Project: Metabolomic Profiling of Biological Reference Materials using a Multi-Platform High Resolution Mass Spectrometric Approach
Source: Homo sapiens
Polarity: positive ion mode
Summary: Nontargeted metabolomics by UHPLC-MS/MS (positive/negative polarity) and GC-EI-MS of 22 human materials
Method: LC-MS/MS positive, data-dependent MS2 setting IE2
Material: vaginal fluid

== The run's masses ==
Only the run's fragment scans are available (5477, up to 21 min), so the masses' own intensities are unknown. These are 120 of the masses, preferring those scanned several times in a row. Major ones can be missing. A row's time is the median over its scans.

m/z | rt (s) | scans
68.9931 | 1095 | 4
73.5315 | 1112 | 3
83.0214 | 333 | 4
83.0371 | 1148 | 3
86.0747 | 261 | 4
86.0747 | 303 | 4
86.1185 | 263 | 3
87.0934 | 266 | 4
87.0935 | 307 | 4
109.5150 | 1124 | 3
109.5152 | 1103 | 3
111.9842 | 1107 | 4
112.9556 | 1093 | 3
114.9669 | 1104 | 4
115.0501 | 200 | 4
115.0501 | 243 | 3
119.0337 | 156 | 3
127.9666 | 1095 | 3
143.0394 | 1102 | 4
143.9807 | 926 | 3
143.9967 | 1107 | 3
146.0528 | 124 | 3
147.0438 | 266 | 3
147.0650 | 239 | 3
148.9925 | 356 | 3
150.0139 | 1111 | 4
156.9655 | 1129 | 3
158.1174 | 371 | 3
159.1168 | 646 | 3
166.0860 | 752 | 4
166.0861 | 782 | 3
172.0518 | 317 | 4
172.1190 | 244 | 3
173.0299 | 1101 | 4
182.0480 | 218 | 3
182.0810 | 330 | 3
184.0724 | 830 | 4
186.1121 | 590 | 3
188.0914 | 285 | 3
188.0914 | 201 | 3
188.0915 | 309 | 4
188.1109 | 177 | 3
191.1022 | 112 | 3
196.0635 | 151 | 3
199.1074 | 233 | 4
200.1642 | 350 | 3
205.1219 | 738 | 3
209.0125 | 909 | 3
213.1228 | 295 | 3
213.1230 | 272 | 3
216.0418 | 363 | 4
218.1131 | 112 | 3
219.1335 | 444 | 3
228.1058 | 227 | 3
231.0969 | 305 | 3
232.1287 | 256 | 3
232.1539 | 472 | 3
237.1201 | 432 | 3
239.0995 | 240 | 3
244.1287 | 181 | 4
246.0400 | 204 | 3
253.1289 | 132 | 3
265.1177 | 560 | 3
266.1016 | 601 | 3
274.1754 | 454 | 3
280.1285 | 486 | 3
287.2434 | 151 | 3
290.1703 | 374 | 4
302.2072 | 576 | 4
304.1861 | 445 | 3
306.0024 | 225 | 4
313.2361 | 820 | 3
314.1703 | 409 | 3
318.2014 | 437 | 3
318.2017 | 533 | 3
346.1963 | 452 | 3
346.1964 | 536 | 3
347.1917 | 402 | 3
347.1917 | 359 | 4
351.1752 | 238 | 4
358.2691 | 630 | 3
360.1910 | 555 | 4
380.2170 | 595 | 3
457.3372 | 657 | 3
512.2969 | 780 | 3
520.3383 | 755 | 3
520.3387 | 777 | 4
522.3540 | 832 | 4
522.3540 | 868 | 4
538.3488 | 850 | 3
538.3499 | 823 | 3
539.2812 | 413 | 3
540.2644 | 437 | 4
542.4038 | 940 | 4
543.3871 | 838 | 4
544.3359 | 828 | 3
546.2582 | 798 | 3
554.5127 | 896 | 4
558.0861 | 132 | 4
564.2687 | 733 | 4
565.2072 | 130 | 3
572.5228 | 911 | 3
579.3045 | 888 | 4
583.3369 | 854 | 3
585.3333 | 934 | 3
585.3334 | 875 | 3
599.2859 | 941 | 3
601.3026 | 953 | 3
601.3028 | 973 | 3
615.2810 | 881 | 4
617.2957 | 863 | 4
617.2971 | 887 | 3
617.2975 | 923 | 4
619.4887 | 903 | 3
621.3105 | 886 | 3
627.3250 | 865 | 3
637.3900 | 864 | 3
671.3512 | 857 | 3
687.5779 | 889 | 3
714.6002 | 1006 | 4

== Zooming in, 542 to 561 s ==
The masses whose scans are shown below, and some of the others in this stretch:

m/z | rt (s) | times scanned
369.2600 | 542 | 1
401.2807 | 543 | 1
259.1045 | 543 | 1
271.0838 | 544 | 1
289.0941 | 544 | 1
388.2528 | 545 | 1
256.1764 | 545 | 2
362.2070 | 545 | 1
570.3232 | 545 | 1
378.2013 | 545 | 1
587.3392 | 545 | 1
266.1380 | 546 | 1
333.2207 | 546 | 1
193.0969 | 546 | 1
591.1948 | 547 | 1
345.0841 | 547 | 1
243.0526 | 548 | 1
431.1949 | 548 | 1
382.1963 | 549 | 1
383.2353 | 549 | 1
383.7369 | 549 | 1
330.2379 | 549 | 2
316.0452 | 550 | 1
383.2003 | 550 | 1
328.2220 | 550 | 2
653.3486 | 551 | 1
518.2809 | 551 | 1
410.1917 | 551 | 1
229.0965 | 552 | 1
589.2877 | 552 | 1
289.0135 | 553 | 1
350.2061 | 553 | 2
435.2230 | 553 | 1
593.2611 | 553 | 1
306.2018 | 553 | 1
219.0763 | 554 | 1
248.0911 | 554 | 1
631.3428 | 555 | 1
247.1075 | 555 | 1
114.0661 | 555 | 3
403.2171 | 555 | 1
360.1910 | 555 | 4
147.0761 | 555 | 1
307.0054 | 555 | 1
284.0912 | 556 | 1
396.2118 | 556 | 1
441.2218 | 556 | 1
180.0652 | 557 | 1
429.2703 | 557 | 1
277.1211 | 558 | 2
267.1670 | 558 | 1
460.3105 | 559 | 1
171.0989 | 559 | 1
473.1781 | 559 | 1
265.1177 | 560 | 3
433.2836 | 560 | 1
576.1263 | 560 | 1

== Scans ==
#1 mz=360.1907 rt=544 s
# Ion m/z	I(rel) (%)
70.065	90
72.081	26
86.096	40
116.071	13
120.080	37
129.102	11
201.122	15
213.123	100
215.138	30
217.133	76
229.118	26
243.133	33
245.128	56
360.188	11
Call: Likely Phe-Pro-Pro, NC(Cc1ccccc1)C(=O)N1CCCC1C(=O)N1CCCC1C(=O)O or a close isomer (C19H25N3O4, [M+H]+). Likely class: Polypeptides.
Peak assignments:
360.188: C19H26N3O4+ (precursor)
245.128: C14H17N2O2+
243.133: C11H19N2O4+
229.118: C10H17N2O4+
217.133: C13H17N2O+
215.138: C10H19N2O3+
213.123: C10H17N2O3+
201.122: C9H17N2O3+
129.102: C6H13N2O+
120.080: C8H10N+
116.071: C5H10NO2+
86.096: C5H12N+
72.081: C4H10N+
70.065: C4H8N+

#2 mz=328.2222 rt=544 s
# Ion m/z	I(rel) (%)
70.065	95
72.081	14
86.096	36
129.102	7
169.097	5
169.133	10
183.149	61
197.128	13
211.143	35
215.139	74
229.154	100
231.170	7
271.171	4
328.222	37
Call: [M+H]+ of C16H29N3O4; a weak lead is Diprotin B, CC(C)CC(NC(=O)C1CCCN1C(=O)C(N)C(C)C)C(=O)O or something close to it. Likely class: Carboxylic acids and derivatives.
Peak assignments:
328.222: C16H30N3O4+ (precursor)
231.170: C11H23N2O3+ (loss of C5H7NO)
229.154: C11H21N2O3+ (loss of C5H9NO)
215.139: C10H19N2O3+
211.143: C11H19N2O2+
197.128: C10H17N2O2+
183.149: C10H19N2O+
169.133: C9H17N2O+
169.097: C8H13N2O2+
129.102: C6H13N2O+
86.096: C5H12N+
72.081: C4H10N+
70.065: C4H8N+
Candidates for C16H29N3O4 [M+H]+, with the chance of each:
Diprotin B, CC(C)CC(NC(=O)C1CCCN1C(=O)C(N)C(C)C)C(=O)O (30%)
CCC(C)C(NC(=O)C1CCCN1C(=O)C(N)C(C)C)C(=O)O (11%)
none of these (59%)

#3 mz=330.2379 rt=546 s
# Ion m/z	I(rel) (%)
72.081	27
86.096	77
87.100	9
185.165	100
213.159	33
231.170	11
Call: [M+H]+ of C16H31N3O4; a weak lead is Ile-Val-Val, CCC(C)C(N)C(=O)NC(C(=O)NC(C(=O)O)C(C)C)C(C)C or something close to it. Likely class: Polypeptides.
Peak assignments:
231.170: C11H23N2O3+ (loss of C5H9NO)
213.159: C11H21N2O2+
185.165: C10H21N2O+
86.096: C5H12N+
72.081: C4H10N+
Candidates for C16H31N3O4 [M+H]+, with the chance of each:
Ile-Val-Val, CCC(C)C(N)C(=O)NC(C(=O)NC(C(=O)O)C(C)C)C(C)C (22%)
Leu-Val-Val, CC(C)CC(N)C(=O)NC(C(=O)NC(C(=O)O)C(C)C)C(C)C (19%)
Val-Leu-Val, CC(C)CC(NC(=O)C(N)C(C)C)C(=O)NC(C(=O)O)C(C)C (3%)
none of these (56%)

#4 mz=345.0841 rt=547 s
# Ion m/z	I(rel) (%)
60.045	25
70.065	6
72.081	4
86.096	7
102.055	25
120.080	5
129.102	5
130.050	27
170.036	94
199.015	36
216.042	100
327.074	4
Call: Ion C14H18ClN2O6+, likely [M+H]+ of C14H17ClN2O6; structure open. Likely class: Carboxylic acids and derivatives.
Peak assignments:
327.074: C14H16ClN2O5+ (loss of H2O)
216.042: C9H11ClNO3+
199.015: C9H8ClO3+
170.036: C8H9ClNO+
130.050: C5H8NO3+
129.102: C6H13N2O+
120.080: C8H10N+
102.055: C4H8NO2+
86.096: C5H12N+
72.081: C4H10N+
70.065: C4H8N+
60.045: C2H6NO+
Candidates for C14H17ClN2O6 [M+H]+, with the chance of each:
CC(=O)NC(CO)C(=O)NC(Cc1ccc(O)c(Cl)c1)C(=O)O (in silico) (20%)
none of these (80%)

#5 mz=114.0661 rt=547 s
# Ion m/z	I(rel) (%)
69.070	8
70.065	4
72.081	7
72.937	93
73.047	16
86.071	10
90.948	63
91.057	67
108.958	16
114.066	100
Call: Best ion formula, uncertain: C4H8N3O+. This spectrum alone may not be enough to confirm it. Some main peaks are unassigned, so the spectrum may be mixed.

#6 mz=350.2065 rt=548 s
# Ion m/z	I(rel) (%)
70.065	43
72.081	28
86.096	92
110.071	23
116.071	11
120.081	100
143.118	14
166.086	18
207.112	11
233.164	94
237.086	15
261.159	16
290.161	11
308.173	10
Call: [M+H]+ of C18H27N3O4; a weak lead is Phe-Ile-Ala, CCC(C)C(NC(=O)C(N)Cc1ccccc1)C(=O)NC(C)C(=O)O or something close to it. Likely class: Polypeptides.
Peak assignments:
308.173: C16H24N2O4+•
290.161: C16H22N2O3+•
261.159: C15H21N2O2+ (loss of C3H7NO2)
237.086: C11H13N2O4+
233.164: C14H21N2O+
207.112: C11H15N2O2+
166.086: C9H12NO2+
143.118: C7H15N2O+
120.081: C8H10N+
116.071: C5H10NO2+
110.071: C5H8N3+
86.096: C5H12N+
72.081: C4H10N+
70.065: C4H8N+
Candidates for C18H27N3O4 [M+H]+, with the chance of each:
Phe-Ile-Ala, CCC(C)C(NC(=O)C(N)Cc1ccccc1)C(=O)NC(C)C(=O)O (6%)
Leu-Phe-Ala, CC(C)CC(N)C(=O)NC(Cc1ccccc1)C(=O)NC(C)C(=O)O (6%)
Ile-Phe-Ala, CCC(C)C(N)C(=O)NC(Cc1ccccc1)C(=O)NC(C)C(=O)O (4%)
Phe-Ala-Ile, CCC(C)C(NC(=O)C(C)NC(=O)C(N)Cc1ccccc1)C(=O)O (3%)
none of these (81%)

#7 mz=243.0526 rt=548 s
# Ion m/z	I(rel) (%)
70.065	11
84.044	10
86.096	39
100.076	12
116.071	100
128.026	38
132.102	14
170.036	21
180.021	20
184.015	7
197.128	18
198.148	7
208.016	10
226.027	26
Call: [M+H]+ of C10H11ClN2O3, probably 4-Chlorokynurenine, Nc1cc(Cl)ccc1C(=O)CC(N)C(=O)O.
Peak assignments:
226.027: C10H9ClNO3+ (loss of NH3)
208.016: C10H7ClNO2+ (loss of H2O + NH3)
184.015: C8H7ClNO2+ (loss of C2H5NO)
180.021: C9H7ClNO+ (loss of CH5NO2)
170.036: C8H9ClNO+ (piece *CC(=O)c1ccc(Cl)cc1N)
128.026: C6H7ClN+ (piece *c1ccc(Cl)cc1N)
116.071: C5H10NO2+
100.076: C5H10NO+
84.044: C4H6NO+
70.065: C4H8N+
Candidates for C10H11ClN2O3 [M+H]+, with the chance of each:
4-Chlorokynurenine, Nc1cc(Cl)ccc1C(=O)CC(N)C(=O)O (76%)
2-amino-4-(2-amino-5-chlorophenyl)-4-oxobutanoic acid, Nc1ccc(Cl)cc1C(=O)CC(N)C(=O)O (4%)
2-amino-4-(2-amino-6-chlorophenyl)-4-oxobutanoic acid, Nc1cccc(Cl)c1C(=O)CC(N)C(=O)O (3%)
2-amino-4-[2-(chloroamino)phenyl]-4-oxobutanoic acid, NC(CC(=O)c1ccccc1NCl)C(=O)O (3%)
none of these (14%)

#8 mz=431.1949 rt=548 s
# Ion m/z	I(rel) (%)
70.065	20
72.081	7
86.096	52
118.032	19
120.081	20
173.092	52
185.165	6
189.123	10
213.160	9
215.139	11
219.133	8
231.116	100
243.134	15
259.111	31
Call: Best ion formula, uncertain: C18H31N4O6S+.
Peak assignments:
259.111: C11H19N2O3S+
243.134: C11H19N2O4+
219.133: C9H19N2O4+
215.139: C10H19N2O3+
213.160: C11H21N2O2+
189.123: C8H17N2O3+
185.165: C10H21N2O+
173.092: C7H13N2O3+
120.081: C8H10N+
118.032: C4H8NOS+
86.096: C5H12N+
72.081: C4H10N+
70.065: C4H8N+

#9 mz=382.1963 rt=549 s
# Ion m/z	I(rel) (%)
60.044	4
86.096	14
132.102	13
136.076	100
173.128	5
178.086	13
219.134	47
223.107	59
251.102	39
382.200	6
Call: Ion C18H28N3O6+, likely [M+H]+ of C18H27N3O6; structure open. Likely class: Polypeptides.
Peak assignments:
382.200: C18H28N3O6+ (precursor)
251.102: C12H15N2O4+
223.107: C11H15N2O3+
219.134: C9H19N2O4+
178.086: C10H12NO2+
173.128: C8H17N2O2+
136.076: C8H10NO+
132.102: C6H14NO2+
86.096: C5H12N+
60.044: C2H6NO+

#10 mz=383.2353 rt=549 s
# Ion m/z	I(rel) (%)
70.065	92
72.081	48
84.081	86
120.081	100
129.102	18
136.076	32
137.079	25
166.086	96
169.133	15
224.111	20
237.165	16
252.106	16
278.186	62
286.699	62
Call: By mass alone: 169.133 C9H17N2O+, 136.076 C8H10NO+, 129.102 C6H13N2O+, 120.081 C8H10N+, 84.081 C5H10N+, 72.081 C4H10N+, 70.065 C4H8N+. Ranked ion formulas (unconfirmed): C20H35N2O3S+ 0.40.

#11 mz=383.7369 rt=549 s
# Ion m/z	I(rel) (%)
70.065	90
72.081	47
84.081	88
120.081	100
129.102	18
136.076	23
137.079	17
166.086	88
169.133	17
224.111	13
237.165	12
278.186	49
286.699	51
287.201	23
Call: By mass alone: 169.133 C9H17N2O+, 136.076 C8H10NO+, 129.102 C6H13N2O+, 120.081 C8H10N+, 84.081 C5H10N+, 72.081 C4H10N+, 70.065 C4H8N+.

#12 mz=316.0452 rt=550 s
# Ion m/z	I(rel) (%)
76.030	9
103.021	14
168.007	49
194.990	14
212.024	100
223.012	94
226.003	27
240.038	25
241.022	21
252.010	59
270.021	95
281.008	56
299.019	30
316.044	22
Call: Mass differences fit NH3 to 299.019, H2O + NH3 to 281.008.

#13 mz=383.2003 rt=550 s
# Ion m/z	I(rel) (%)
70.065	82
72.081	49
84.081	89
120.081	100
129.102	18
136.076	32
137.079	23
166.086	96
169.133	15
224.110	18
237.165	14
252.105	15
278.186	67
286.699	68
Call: [M+H]+ of C18H27N3O6; a weak lead is Tyr-Leu-Ser, CC(C)CC(NC(=O)C(N)Cc1ccc(O)cc1)C(=O)NC(CO)C(=O)O or something close to it. What was isolated is the M+1 isotope of that ion.

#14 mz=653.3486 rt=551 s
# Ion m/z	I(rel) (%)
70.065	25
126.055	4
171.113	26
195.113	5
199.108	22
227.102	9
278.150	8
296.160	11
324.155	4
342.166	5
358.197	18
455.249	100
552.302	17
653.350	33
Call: By mass alone: 171.113 C8H15N2O2+, 70.065 C4H8N+.

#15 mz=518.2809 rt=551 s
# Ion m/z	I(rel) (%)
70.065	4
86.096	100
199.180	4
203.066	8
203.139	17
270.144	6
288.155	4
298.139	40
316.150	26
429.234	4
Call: Ion C22H40N5O9+, likely [M+H]+ of C22H39N5O9; structure open.
Peak assignments:
429.234: C19H33N4O7+ (loss of C3H7NO2)
316.150: C13H22N3O6+
298.139: C13H20N3O5+
288.155: C12H22N3O5+
270.144: C12H20N3O4+
203.139: C9H19N2O3+
203.066: C7H11N2O5+
199.180: C11H23N2O+
86.096: C5H12N+
70.065: C4H8N+

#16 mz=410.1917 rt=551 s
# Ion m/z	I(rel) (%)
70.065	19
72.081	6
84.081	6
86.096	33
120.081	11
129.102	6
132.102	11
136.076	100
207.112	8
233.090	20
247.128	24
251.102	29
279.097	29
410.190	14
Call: [M+H]+ of C19H27N3O7; a weak lead is Tyr-Ile-Asp, CCC(C)C(NC(=O)C(N)Cc1ccc(O)cc1)C(=O)NC(CC(=O)O)C(=O)O or something close to it.
Peak assignments:
410.190: C19H28N3O7+ (precursor)
279.097: C13H15N2O5+
251.102: C12H15N2O4+
247.128: C10H19N2O5+
207.112: C11H15N2O2+
136.076: C8H10NO+
132.102: C6H14NO2+
129.102: C6H13N2O+
120.081: C8H10N+
86.096: C5H12N+
84.081: C5H10N+
72.081: C4H10N+
70.065: C4H8N+

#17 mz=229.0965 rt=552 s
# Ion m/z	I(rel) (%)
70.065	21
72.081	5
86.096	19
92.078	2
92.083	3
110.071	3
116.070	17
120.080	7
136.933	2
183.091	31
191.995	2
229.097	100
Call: Ion C13H13N2O2+, likely [M+H]+ of C13H12N2O2; structure open.
Peak assignments:
229.097: C13H13N2O2+ (precursor)
183.091: C12H11N2+ (loss of CH2O2)
120.080: C8H10N+
70.065: C4H8N+
Candidates for C13H12N2O2 [M+H]+, with the chance of each:
CC1=NC(C(=O)O)Cc2c1[nH]c1ccccc21 (43%)
2-[1-(2-cyanoethyl)indol-3-yl]acetic acid, N#CCCn1cc(CC(=O)O)c2ccccc21 (3%)
none of these (54%)

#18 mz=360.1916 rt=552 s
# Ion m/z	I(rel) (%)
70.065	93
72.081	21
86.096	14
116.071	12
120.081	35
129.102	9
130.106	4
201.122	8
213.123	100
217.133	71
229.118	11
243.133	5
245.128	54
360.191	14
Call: [M+H]+ of C19H25N3O4; a weak lead is Phe-Pro-Pro, NC(Cc1ccccc1)C(=O)N1CCCC1C(=O)N1CCCC1C(=O)O or something close to it.
Peak assignments:
360.191: C19H26N3O4+ (precursor)
245.128: C14H17N2O2+
243.133: C11H19N2O4+
229.118: C10H17N2O4+
217.133: C13H17N2O+
213.123: C10H17N2O3+
201.122: C9H17N2O3+
129.102: C6H13N2O+
120.081: C8H10N+
116.071: C5H10NO2+
86.096: C5H12N+
72.081: C4H10N+
70.065: C4H8N+

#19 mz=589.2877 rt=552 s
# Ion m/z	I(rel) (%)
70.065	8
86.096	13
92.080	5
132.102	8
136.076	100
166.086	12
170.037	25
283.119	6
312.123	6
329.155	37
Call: By mass alone: 166.086 C9H12NO2+, 136.076 C8H10NO+, 132.102 C6H14NO2+, 86.096 C5H12N+, 70.065 C4H8N+.

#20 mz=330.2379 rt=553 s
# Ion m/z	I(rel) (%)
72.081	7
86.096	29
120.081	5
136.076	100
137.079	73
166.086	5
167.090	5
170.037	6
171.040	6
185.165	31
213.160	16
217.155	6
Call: Ion C16H32N3O4+, likely [M+H]+ of C16H31N3O4; structure open.
Peak assignments:
217.155: C10H21N2O3+
213.160: C11H21N2O2+
185.165: C10H21N2O+
171.040: C6H7N2O4+
166.086: C9H12NO2+
136.076: C8H10NO+
120.081: C8H10N+
86.096: C5H12N+
72.081: C4H10N+

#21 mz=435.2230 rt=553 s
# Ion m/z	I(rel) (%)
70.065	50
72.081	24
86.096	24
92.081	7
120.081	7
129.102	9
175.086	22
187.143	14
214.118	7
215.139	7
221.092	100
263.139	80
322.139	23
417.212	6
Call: Best ion formula, uncertain: C21H31N4O6+.
Peak assignments:
417.212: C21H29N4O5+ (loss of H2O)
322.139: C15H20N3O5+
263.139: C14H19N2O3+
221.092: C11H13N2O3+
215.139: C10H19N2O3+
214.118: C9H16N3O3+
187.143: C9H19N2O2+
175.086: C10H11N2O+
129.102: C6H13N2O+
120.081: C8H10N+
86.096: C5H12N+
72.081: C4H10N+
70.065: C4H8N+
Candidates for C21H30N4O6 [M+H]+, with the chance of each:
CC(N)C(=O)NC(C(=O)N1CCCC1C(=O)NC(Cc1ccccc1)C(=O)O)C(C)O (15%)
none of these (85%)

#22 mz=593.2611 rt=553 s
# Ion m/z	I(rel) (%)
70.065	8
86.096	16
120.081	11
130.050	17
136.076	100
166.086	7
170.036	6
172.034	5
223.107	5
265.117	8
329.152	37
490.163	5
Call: By mass alone: 136.076 C8H10NO+, 130.050 C5H8NO3+, 120.081 C8H10N+, 86.096 C5H12N+, 70.065 C4H8N+.

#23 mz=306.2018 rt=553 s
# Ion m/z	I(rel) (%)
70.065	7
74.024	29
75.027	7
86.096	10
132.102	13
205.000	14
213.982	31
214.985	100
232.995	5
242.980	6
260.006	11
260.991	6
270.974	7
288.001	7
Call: By mass alone: 132.102 C6H14NO2+, 86.096 C5H12N+, 74.024 C2H4NO2+, 70.065 C4H8N+.

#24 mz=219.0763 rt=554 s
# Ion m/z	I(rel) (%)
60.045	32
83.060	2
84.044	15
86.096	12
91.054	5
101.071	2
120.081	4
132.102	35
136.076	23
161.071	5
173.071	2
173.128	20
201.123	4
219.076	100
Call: Best ion formula, uncertain: C11H11N2O3+. Another ion of the same compound would help confirm this.
Peak assignments:
219.076: C11H11N2O3+ (precursor)
173.071: C10H9N2O+ (loss of CH2O2)
161.071: C9H9N2O+ (loss of C2H2O2)
136.076: C8H10NO+ (loss of C3HNO2)
120.081: C8H10N+ (loss of C3HNO3)
91.054: C7H7+
84.044: C4H6NO+
83.060: C4H7N2+
60.045: C2H6NO+

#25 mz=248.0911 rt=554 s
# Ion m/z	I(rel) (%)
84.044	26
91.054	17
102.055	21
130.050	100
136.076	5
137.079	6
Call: [M+H-H2O]+ of C13H15NO5; a weak lead is N-Phenylacetylglutamic acid, O=C(O)CCC(NC(=O)Cc1ccccc1)C(=O)O or something close to it.
Peak assignments:
136.076: C8H10NO+
130.050: C5H8NO3+
102.055: C4H8NO2+
91.054: C7H7+
84.044: C4H6NO+
Candidates for C13H15NO5 [M+H-H2O]+, with the chance of each:
N-Phenylacetylglutamic acid, O=C(O)CCC(NC(=O)Cc1ccccc1)C(=O)O (44%)
none of these (56%)

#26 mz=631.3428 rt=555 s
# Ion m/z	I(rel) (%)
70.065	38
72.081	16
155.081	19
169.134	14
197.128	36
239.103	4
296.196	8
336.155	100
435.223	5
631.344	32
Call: Ion C31H47N6O8+, likely [M+H]+ of C31H46N6O8; structure open. Likely class: Polypeptides.
Peak assignments:
631.344: C31H47N6O8+ (precursor)
435.223: C21H31N4O6+
336.155: C16H22N3O5+
296.196: C15H26N3O3+
239.103: C11H15N2O4+
197.128: C10H17N2O2+
169.134: C9H17N2O+
155.081: C7H11N2O2+
72.081: C4H10N+
70.065: C4H8N+
Candidates for C31H46N6O8 [M+H]+, with the chance of each:
CC(C)C(N)C(=O)N1CCCC1C(=O)NC(C(=O)N1CCCC1C(=O)NCC(=O)NC(Cc1ccc(O)cc1)C(=O)O)C(C)C (in silico) (15%)
none of these (85%)

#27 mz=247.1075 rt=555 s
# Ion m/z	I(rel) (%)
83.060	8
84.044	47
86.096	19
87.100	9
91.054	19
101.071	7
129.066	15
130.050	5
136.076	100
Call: [M+H-H2O]+ of C13H16N2O4, probably Phenylacetylglutamine, NC(=O)CCC(NC(=O)Cc1ccccc1)C(=O)O.
Peak assignments:
136.076: C8H10NO+ (piece *NC(=O)Cc1ccccc1)
130.050: C5H8NO3+ (piece *C(CCC(N)=O)C(=O)O)
129.066: C5H9N2O2+
101.071: C4H9N2O+
91.054: C7H7+ benzyl/tropylium
84.044: C4H6NO+
83.060: C4H7N2+
Candidates, with the chance of each:
Phenylacetylglutamine, NC(=O)CCC(NC(=O)Cc1ccccc1)C(=O)O as [M+H-H2O]+ (87%)
Antineoplaston A10, O=C1CCC(NC(=O)Cc2ccccc2)C(=O)N1 as [M+H]+ (7%)
none of these (6%)

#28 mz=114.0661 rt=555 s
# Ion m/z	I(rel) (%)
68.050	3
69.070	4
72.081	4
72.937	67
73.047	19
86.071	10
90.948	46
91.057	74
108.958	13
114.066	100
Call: Best ion formula, uncertain: C4H8N3O+. Possibly formed in the source. Some main peaks are unassigned, so the spectrum may be mixed.

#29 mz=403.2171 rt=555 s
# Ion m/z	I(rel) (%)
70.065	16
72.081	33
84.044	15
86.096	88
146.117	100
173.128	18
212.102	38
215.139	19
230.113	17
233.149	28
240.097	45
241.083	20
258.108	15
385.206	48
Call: Ion C17H31N4O7+, likely [M+H]+ of C17H30N4O7; structure open.
Peak assignments:
258.108: C10H16N3O5+
240.097: C10H14N3O4+
233.149: C10H21N2O4+
230.113: C9H16N3O4+
215.139: C10H19N2O3+
212.102: C9H14N3O3+
173.128: C8H17N2O2+
146.117: C7H16NO2+
86.096: C5H12N+
84.044: C4H6NO+
72.081: C4H10N+
70.065: C4H8N+

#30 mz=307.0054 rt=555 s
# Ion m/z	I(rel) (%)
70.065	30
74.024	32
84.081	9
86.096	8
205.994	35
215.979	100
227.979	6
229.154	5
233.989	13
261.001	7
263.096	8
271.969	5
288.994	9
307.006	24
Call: By mass alone: 86.096 C5H12N+, 84.081 C5H10N+, 74.024 C2H4NO2+, 70.065 C4H8N+. Ranked ion formulas (unconfirmed): C9H11N2O6S2+ 0.13.

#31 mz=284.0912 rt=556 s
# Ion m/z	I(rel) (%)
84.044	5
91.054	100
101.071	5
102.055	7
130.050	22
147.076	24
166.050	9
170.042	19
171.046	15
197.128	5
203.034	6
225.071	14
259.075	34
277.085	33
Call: By mass alone: 147.076 C5H11N2O3+, 130.050 C5H8NO3+, 102.055 C4H8NO2+, 91.054 C7H7+, 84.044 C4H6NO+.

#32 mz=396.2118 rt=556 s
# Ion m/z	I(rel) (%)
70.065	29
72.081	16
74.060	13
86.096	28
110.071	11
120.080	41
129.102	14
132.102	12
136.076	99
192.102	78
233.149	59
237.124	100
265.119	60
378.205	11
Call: [M+H]+ of C19H29N3O6; a weak lead is Tyr-Leu-Thr, CC(C)CC(NC(=O)C(N)Cc1ccc(O)cc1)C(=O)NC(C(=O)O)C(C)O or something close to it.
Peak assignments:
237.124: C12H17N2O3+
233.149: C10H21N2O4+
192.102: C11H14NO2+
136.076: C8H10NO+
132.102: C6H14NO2+
129.102: C6H13N2O+
120.080: C8H10N+
110.071: C5H8N3+
86.096: C5H12N+
74.060: C3H8NO+
72.081: C4H10N+
70.065: C4H8N+

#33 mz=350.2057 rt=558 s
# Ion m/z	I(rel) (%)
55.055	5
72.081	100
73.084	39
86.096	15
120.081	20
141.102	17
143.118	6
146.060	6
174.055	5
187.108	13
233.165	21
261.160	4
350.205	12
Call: Ion C18H28N3O4+, likely [M+H]+ of C18H27N3O4; structure open. This scan alone may not settle the call.
Peak assignments:
350.205: C18H28N3O4+ (precursor)
261.160: C15H21N2O2+ (loss of C3H7NO2)
233.165: C14H21N2O+
187.108: C8H15N2O3+
174.055: C10H8NO2+
146.060: C9H8NO+
143.118: C7H15N2O+
141.102: C7H13N2O+
120.081: C8H10N+
86.096: C5H12N+
72.081: C4H10N+
55.055: C4H7+
Candidates for C18H27N3O4 [M+H]+, with the chance of each:
Phe-Ile-Ala, CCC(C)C(NC(=O)C(N)Cc1ccccc1)C(=O)NC(C)C(=O)O (5%)
Leu-Phe-Ala, CC(C)CC(N)C(=O)NC(Cc1ccccc1)C(=O)NC(C)C(=O)O (5%)
Ile-Phe-Ala, CCC(C)C(N)C(=O)NC(Cc1ccccc1)C(=O)NC(C)C(=O)O (3%)
none of these (87%)

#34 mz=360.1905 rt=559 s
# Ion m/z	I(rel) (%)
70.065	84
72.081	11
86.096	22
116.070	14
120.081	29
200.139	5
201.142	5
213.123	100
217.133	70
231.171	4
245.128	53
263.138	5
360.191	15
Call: Likely Phe-Pro-Pro, NC(Cc1ccccc1)C(=O)N1CCCC1C(=O)N1CCCC1C(=O)O or a close isomer (C19H25N3O4, [M+H]+).
Peak assignments:
360.191: C19H26N3O4+ (precursor)
263.138: C14H19N2O3+ (loss of C5H7NO)
245.128: C14H17N2O2+
217.133: C13H17N2O+
213.123: C10H17N2O3+
200.139: C9H18N3O2+
120.081: C8H10N+
116.070: C5H10NO2+
86.096: C5H12N+
72.081: C4H10N+
70.065: C4H8N+

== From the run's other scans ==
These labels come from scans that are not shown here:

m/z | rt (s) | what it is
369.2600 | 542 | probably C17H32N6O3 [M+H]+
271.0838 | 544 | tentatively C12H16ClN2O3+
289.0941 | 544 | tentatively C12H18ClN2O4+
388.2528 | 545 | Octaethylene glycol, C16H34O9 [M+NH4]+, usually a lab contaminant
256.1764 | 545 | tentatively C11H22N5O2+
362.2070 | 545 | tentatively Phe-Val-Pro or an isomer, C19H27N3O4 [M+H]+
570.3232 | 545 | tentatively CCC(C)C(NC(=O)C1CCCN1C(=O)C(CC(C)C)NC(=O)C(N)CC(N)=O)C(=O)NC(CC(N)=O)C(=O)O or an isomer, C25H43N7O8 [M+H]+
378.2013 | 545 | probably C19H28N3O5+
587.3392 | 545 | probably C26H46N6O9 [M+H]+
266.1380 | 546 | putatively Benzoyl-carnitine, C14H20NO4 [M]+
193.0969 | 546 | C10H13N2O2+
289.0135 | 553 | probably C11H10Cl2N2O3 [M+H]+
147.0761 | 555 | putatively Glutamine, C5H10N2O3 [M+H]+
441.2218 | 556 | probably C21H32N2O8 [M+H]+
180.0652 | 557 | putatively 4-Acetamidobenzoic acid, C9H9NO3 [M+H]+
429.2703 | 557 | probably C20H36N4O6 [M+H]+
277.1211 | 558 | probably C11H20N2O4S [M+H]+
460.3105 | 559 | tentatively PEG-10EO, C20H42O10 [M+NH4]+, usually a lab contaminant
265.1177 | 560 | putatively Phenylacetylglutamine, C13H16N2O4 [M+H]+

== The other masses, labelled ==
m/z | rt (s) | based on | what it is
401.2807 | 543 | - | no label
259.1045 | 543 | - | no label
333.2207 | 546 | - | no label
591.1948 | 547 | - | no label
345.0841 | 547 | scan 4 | probably C14H17ClN2O6 [M+H]+
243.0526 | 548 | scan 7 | likely 4-Chlorokynurenine, C10H11ClN2O3 [M+H]+
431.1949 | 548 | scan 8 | tentatively C18H31N4O6S+
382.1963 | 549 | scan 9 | probably C18H27N3O6 [M+H]+
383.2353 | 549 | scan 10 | no label
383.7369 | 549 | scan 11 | no label
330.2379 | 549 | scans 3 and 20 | tentatively Ile-Val-Val or an isomer, C16H31N3O4 [M+H]+
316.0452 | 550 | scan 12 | no label
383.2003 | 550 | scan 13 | perhaps an isotope peak of C18H28N3O6+
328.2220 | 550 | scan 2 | tentatively Diprotin B or an isomer, C16H29N3O4 [M+H]+
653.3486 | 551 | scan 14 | no label
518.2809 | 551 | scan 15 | probably C22H39N5O9 [M+H]+
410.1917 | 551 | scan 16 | tentatively Tyr-Ile-Asp or an isomer, C19H27N3O7 [M+H]+
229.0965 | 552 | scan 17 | probably C13H12N2O2 [M+H]+
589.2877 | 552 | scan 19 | no label
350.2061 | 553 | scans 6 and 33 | tentatively Phe-Ile-Ala or an isomer, C18H27N3O4 [M+H]+
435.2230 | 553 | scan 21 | tentatively C21H31N4O6+
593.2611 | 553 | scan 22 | no label
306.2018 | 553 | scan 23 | no label
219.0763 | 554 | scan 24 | tentatively C11H11N2O3+
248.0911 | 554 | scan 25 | tentatively N-Phenylacetylglutamic acid or an isomer, C13H15NO5 [M+H-H2O]+
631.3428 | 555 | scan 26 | probably C31H46N6O8 [M+H]+
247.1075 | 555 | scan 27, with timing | probably [M+H-H2O]+ of the molecule that gives 265.1177 (putatively Phenylacetylglutamine)
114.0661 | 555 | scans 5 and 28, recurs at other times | tentatively C4H8N3O+ (the spectrum may be mixed) (perhaps background, or a peak's tail)
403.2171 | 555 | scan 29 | probably C17H30N4O7 [M+H]+
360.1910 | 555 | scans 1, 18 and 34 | likely Phe-Pro-Pro or an isomer, C19H25N3O4 [M+H]+
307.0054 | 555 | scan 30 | no label
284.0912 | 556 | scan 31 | no label
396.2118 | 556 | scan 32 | tentatively Tyr-Leu-Thr or an isomer, C19H29N3O6 [M+H]+
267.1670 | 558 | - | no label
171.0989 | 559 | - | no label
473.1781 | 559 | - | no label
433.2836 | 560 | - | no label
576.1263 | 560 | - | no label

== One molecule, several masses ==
- At 560 s, 2 masses probably come from one molecule, putatively Phenylacetylglutamine (C13H16N2O4): 265.1177 [M+H]+ and 247.1075 [M+H-H2O]+.